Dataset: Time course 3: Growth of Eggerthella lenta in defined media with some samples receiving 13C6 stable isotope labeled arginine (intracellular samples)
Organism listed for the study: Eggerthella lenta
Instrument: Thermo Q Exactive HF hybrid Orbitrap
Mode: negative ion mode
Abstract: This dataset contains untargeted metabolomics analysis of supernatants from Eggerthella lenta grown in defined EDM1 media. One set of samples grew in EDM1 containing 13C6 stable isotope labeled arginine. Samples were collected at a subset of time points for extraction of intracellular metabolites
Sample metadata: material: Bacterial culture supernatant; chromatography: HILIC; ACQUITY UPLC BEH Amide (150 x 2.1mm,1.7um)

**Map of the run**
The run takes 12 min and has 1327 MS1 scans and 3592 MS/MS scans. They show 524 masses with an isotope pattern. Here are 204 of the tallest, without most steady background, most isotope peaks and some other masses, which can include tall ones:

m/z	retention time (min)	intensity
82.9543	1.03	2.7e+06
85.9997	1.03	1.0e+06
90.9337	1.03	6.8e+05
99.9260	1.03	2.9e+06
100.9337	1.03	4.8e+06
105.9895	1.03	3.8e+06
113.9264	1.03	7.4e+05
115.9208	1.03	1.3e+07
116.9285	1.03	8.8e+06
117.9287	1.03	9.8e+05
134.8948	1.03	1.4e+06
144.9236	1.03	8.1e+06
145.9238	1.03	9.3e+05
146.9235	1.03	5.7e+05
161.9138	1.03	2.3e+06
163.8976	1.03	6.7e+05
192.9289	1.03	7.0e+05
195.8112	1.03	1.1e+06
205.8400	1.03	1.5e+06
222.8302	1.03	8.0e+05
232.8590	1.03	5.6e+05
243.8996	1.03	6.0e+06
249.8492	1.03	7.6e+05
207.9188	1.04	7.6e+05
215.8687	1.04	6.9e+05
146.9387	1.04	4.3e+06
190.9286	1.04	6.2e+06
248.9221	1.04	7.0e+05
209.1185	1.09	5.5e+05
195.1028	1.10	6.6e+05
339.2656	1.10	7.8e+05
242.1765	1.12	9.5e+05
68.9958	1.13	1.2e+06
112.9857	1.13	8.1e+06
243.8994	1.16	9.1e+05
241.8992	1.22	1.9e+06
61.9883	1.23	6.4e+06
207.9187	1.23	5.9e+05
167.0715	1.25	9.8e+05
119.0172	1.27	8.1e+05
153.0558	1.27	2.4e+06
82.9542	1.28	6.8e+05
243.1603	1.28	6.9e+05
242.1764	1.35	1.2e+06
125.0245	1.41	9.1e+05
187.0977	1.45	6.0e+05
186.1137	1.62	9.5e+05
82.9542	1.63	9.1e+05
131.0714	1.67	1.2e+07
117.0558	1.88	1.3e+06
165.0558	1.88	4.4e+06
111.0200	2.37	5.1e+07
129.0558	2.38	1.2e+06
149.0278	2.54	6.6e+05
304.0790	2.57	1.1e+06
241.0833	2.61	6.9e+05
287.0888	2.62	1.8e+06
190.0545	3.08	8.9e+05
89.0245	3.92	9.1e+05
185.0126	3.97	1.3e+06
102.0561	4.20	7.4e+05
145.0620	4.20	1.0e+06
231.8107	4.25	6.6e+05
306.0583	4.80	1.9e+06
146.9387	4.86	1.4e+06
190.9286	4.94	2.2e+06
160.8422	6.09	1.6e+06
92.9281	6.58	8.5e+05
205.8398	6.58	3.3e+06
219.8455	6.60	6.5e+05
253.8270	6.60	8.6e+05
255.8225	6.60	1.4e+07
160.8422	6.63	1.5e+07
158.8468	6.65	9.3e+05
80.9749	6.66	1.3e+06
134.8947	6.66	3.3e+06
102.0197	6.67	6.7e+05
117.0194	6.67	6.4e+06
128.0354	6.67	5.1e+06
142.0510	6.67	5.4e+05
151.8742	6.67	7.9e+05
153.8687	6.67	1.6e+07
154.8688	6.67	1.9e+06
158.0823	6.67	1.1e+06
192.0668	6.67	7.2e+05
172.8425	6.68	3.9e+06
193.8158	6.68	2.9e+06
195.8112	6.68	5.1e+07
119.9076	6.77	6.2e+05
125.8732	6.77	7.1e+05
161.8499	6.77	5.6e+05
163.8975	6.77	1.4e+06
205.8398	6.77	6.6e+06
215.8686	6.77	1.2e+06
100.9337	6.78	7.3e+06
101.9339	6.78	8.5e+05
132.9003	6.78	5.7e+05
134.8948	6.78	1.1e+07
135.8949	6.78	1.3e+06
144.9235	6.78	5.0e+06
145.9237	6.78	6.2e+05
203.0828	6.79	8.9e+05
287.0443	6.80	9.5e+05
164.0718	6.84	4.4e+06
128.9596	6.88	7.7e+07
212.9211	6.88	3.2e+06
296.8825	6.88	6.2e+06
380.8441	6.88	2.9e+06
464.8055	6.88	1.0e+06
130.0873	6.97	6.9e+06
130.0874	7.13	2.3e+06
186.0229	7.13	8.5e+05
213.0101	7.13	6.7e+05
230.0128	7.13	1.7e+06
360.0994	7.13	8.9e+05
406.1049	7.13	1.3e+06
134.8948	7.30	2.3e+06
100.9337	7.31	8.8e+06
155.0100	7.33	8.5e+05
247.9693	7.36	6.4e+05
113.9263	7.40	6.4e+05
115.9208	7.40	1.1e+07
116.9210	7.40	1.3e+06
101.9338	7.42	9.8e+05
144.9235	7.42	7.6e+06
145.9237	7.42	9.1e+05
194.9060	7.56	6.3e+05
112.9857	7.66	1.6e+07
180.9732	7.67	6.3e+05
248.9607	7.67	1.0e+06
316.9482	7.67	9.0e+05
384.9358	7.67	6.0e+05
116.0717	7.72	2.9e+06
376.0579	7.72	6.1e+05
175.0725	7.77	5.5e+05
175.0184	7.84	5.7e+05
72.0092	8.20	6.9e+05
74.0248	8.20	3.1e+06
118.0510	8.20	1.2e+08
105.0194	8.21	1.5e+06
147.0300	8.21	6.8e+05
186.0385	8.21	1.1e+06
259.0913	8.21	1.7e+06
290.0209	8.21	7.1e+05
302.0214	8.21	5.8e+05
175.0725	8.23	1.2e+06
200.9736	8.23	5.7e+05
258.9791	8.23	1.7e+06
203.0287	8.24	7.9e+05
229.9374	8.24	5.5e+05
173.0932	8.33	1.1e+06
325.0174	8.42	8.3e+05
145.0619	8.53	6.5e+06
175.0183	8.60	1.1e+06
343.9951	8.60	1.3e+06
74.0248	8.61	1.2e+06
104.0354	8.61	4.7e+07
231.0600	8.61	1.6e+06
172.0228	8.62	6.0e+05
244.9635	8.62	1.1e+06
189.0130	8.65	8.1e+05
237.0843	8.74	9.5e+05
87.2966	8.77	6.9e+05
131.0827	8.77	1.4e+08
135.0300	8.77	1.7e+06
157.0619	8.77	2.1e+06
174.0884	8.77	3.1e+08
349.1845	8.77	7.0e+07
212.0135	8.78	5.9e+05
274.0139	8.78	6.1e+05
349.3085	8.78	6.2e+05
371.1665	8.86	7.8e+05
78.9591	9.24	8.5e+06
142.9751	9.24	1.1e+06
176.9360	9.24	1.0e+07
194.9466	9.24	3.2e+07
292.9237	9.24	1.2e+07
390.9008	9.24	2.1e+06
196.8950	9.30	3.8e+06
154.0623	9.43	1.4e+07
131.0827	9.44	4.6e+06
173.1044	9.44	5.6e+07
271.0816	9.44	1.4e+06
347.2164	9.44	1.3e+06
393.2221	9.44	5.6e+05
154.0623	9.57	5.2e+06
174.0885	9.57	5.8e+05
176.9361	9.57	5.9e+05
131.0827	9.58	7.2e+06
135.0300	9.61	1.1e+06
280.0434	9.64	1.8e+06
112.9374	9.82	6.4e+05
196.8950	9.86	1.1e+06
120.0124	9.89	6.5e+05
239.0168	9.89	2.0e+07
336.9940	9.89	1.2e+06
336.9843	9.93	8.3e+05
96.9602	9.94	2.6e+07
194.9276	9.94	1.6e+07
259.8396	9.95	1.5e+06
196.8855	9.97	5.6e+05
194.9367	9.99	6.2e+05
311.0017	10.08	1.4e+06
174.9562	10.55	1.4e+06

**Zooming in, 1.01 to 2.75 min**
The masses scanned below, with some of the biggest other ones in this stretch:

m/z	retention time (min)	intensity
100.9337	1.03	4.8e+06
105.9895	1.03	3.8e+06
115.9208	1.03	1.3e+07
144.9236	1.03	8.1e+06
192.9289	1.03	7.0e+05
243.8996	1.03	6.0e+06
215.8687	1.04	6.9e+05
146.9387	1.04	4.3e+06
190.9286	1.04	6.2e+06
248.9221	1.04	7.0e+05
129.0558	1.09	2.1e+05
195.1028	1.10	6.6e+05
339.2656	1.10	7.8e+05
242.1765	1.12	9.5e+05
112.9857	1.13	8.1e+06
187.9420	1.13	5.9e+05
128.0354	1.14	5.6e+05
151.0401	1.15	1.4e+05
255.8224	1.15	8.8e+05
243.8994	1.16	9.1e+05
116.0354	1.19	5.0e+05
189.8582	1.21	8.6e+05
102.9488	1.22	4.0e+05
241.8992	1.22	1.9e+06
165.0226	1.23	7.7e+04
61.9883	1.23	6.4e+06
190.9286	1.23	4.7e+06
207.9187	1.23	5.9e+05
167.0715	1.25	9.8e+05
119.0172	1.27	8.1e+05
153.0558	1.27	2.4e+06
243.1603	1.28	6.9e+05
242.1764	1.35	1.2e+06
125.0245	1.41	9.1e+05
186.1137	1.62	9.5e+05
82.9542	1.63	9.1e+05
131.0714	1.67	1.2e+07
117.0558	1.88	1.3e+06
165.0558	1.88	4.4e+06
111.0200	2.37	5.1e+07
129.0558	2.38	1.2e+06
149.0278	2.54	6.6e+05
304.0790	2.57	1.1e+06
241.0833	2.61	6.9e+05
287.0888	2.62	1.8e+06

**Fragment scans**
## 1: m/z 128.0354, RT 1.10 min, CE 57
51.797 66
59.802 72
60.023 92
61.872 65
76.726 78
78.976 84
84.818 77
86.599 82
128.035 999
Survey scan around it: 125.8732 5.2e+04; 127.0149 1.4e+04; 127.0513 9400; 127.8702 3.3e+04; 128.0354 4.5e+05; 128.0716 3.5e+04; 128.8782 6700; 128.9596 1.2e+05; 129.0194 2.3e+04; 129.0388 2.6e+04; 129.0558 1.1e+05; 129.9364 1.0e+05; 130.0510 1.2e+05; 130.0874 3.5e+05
The ion is C5H6NO3-. A better scan would help confirm this.

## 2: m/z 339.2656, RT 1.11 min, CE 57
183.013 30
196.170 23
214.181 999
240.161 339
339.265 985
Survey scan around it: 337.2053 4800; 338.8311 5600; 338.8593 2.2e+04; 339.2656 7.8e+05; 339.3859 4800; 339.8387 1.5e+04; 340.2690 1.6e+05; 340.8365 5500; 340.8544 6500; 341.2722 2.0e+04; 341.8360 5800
[M-H]- of C19H36N2O3; probably CUDA (internal standard), O=C(O)CCCCCCCCCCCNC(=O)NC1CCCCC1 or a near isomer.
Peak assignments:
339.265 = C19H35N2O3- precursor
240.161 = C13H22NO3-
214.181 = C12H24NO2-

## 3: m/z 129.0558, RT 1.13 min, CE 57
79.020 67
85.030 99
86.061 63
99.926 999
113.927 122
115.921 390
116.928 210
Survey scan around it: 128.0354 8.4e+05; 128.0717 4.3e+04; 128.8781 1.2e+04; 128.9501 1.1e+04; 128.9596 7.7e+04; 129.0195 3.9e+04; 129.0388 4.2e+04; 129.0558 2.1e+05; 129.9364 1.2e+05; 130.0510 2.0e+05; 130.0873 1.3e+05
Tentative composition C6H9O3-. Much of the strong signal is not assigned to this ion.

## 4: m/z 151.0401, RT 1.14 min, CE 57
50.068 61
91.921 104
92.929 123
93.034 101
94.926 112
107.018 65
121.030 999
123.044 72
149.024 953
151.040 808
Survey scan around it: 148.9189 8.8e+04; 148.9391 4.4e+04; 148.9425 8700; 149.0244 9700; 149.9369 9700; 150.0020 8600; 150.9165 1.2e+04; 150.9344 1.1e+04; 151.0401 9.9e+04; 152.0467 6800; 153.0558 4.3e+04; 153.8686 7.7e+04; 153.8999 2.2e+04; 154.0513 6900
Ion C8H7O3-, likely [M-H]- of C8H8O3; structure open.

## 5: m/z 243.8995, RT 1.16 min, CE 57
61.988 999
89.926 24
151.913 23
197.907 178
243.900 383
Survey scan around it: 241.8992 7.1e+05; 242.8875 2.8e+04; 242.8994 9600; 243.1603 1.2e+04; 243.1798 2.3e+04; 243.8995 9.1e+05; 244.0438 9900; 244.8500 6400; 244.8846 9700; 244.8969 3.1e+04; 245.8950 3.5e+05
Likely inorganic or metal-containing ion. A better scan would help confirm this.

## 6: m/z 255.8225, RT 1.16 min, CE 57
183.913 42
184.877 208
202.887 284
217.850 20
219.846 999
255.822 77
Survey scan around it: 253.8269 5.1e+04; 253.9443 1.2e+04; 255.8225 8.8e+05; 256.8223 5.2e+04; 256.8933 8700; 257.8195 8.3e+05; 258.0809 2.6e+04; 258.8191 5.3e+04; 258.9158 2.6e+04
Likely inorganic or metal-containing ion.

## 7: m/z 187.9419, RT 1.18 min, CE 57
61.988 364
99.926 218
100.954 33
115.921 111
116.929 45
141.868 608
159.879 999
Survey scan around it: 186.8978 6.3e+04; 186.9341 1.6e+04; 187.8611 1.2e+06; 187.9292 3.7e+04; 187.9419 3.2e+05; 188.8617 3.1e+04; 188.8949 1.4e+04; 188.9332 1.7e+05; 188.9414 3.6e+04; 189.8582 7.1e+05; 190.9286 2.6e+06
Likely inorganic or metal-containing ion. The spectrum may be mixed.

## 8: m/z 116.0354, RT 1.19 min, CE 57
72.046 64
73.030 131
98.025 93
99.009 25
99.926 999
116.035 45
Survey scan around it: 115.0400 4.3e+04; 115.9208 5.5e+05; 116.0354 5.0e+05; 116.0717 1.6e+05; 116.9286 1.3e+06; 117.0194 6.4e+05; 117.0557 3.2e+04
The ion is C4H6NO3-. A better scan would help confirm this. Much of the strong signal is not assigned to this ion. The spectrum may be mixed.

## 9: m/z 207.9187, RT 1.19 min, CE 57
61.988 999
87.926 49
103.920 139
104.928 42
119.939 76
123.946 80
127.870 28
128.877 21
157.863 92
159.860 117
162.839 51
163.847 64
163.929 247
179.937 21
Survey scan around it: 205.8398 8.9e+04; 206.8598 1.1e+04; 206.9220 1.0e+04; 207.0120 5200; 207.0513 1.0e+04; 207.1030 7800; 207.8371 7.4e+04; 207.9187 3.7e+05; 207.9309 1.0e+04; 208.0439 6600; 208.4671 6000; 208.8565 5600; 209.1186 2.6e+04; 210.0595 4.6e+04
Likely inorganic or metal-containing ion.

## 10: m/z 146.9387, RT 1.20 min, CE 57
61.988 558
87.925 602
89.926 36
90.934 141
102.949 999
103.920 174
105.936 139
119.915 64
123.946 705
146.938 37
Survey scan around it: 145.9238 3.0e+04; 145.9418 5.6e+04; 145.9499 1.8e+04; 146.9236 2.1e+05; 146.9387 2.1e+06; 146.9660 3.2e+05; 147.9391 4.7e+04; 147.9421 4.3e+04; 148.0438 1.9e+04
Likely inorganic or metal-containing ion.

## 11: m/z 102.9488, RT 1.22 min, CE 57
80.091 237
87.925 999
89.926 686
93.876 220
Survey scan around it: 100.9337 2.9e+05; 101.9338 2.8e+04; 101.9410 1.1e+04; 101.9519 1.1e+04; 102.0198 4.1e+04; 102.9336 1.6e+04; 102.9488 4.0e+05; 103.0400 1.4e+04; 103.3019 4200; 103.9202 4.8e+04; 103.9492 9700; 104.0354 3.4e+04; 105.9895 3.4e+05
Likely inorganic or metal-containing ion.

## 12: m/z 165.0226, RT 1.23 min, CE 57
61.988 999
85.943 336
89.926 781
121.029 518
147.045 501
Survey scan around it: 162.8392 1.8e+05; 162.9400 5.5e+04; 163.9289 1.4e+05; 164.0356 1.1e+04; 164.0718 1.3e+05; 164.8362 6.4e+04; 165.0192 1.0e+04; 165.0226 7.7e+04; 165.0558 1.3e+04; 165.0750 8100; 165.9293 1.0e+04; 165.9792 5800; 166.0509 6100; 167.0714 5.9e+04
Likely inorganic or metal-containing ion. A better scan would help confirm this. The spectrum may be mixed.

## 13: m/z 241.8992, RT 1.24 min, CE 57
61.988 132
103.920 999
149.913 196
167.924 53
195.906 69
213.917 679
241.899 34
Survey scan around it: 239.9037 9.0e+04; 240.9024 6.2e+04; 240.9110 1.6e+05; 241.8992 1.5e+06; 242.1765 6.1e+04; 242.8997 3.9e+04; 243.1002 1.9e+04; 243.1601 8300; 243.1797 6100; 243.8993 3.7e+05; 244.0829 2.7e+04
Likely inorganic or metal-containing ion.

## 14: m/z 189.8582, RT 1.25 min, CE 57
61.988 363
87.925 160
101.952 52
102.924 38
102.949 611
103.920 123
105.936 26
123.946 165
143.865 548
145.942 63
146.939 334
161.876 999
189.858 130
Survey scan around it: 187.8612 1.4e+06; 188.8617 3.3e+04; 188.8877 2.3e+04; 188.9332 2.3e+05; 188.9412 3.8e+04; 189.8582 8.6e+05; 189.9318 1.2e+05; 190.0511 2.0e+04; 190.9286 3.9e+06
Likely inorganic or metal-containing ion.

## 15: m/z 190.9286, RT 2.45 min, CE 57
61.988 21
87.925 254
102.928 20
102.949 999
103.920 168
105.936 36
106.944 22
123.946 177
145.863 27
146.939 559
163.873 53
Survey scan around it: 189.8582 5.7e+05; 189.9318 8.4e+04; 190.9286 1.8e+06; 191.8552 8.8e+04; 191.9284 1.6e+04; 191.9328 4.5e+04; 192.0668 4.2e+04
Likely inorganic or metal-containing ion.

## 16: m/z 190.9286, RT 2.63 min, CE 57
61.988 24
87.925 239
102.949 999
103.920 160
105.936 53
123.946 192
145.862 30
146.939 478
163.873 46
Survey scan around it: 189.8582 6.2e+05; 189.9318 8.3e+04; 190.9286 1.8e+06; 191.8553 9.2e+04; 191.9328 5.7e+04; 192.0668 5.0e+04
Likely inorganic or metal-containing ion.

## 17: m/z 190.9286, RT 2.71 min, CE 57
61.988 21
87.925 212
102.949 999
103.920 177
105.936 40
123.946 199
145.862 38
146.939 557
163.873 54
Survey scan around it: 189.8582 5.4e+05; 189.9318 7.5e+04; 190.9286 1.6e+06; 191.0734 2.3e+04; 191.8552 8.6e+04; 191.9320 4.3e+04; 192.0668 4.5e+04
Likely inorganic or metal-containing ion.

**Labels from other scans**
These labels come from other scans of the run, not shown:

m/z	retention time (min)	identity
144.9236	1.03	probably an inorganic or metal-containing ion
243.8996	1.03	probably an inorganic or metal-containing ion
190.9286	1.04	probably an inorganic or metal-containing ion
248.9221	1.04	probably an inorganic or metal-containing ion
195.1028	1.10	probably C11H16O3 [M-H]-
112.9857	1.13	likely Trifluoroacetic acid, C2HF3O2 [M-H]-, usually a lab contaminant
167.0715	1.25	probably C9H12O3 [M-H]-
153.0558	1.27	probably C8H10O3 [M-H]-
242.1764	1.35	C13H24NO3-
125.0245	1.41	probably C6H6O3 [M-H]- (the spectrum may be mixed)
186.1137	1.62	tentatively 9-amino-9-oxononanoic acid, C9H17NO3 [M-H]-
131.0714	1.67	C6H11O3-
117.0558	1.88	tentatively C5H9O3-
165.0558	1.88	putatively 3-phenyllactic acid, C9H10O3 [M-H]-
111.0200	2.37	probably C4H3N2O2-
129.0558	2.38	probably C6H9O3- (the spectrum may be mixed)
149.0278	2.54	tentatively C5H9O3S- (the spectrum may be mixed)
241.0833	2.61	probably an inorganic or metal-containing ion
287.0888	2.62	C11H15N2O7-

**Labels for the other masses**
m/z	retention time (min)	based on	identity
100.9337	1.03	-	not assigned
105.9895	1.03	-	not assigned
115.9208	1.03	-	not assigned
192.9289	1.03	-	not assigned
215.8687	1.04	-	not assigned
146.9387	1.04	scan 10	probably an inorganic or metal-containing ion
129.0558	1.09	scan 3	tentatively C6H9O3- (the spectrum may be mixed)
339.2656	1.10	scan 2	likely CUDA (internal standard) or an isomer, C19H36N2O3 [M-H]-, often an added standard
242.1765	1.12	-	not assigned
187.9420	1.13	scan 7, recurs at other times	probably an inorganic or metal-containing ion (perhaps background, or a peak's tail)
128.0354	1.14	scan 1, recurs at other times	probably C5H6NO3- (perhaps background, or a peak's tail)
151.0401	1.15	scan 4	probably C8H8O3 [M-H]-
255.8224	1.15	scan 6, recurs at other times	probably an inorganic or metal-containing ion (perhaps background, or a peak's tail)
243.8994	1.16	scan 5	probably an inorganic or metal-containing ion
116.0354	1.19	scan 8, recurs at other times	probably C4H6NO3- (the spectrum may be mixed) (perhaps background, or a peak's tail)
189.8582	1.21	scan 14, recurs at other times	probably an inorganic or metal-containing ion (perhaps background, or a peak's tail)
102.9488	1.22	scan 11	probably an inorganic or metal-containing ion
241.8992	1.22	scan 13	probably an inorganic or metal-containing ion
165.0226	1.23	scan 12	probably an inorganic or metal-containing ion
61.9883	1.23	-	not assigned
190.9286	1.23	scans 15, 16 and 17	probably an inorganic or metal-containing ion
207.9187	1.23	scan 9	probably an inorganic or metal-containing ion
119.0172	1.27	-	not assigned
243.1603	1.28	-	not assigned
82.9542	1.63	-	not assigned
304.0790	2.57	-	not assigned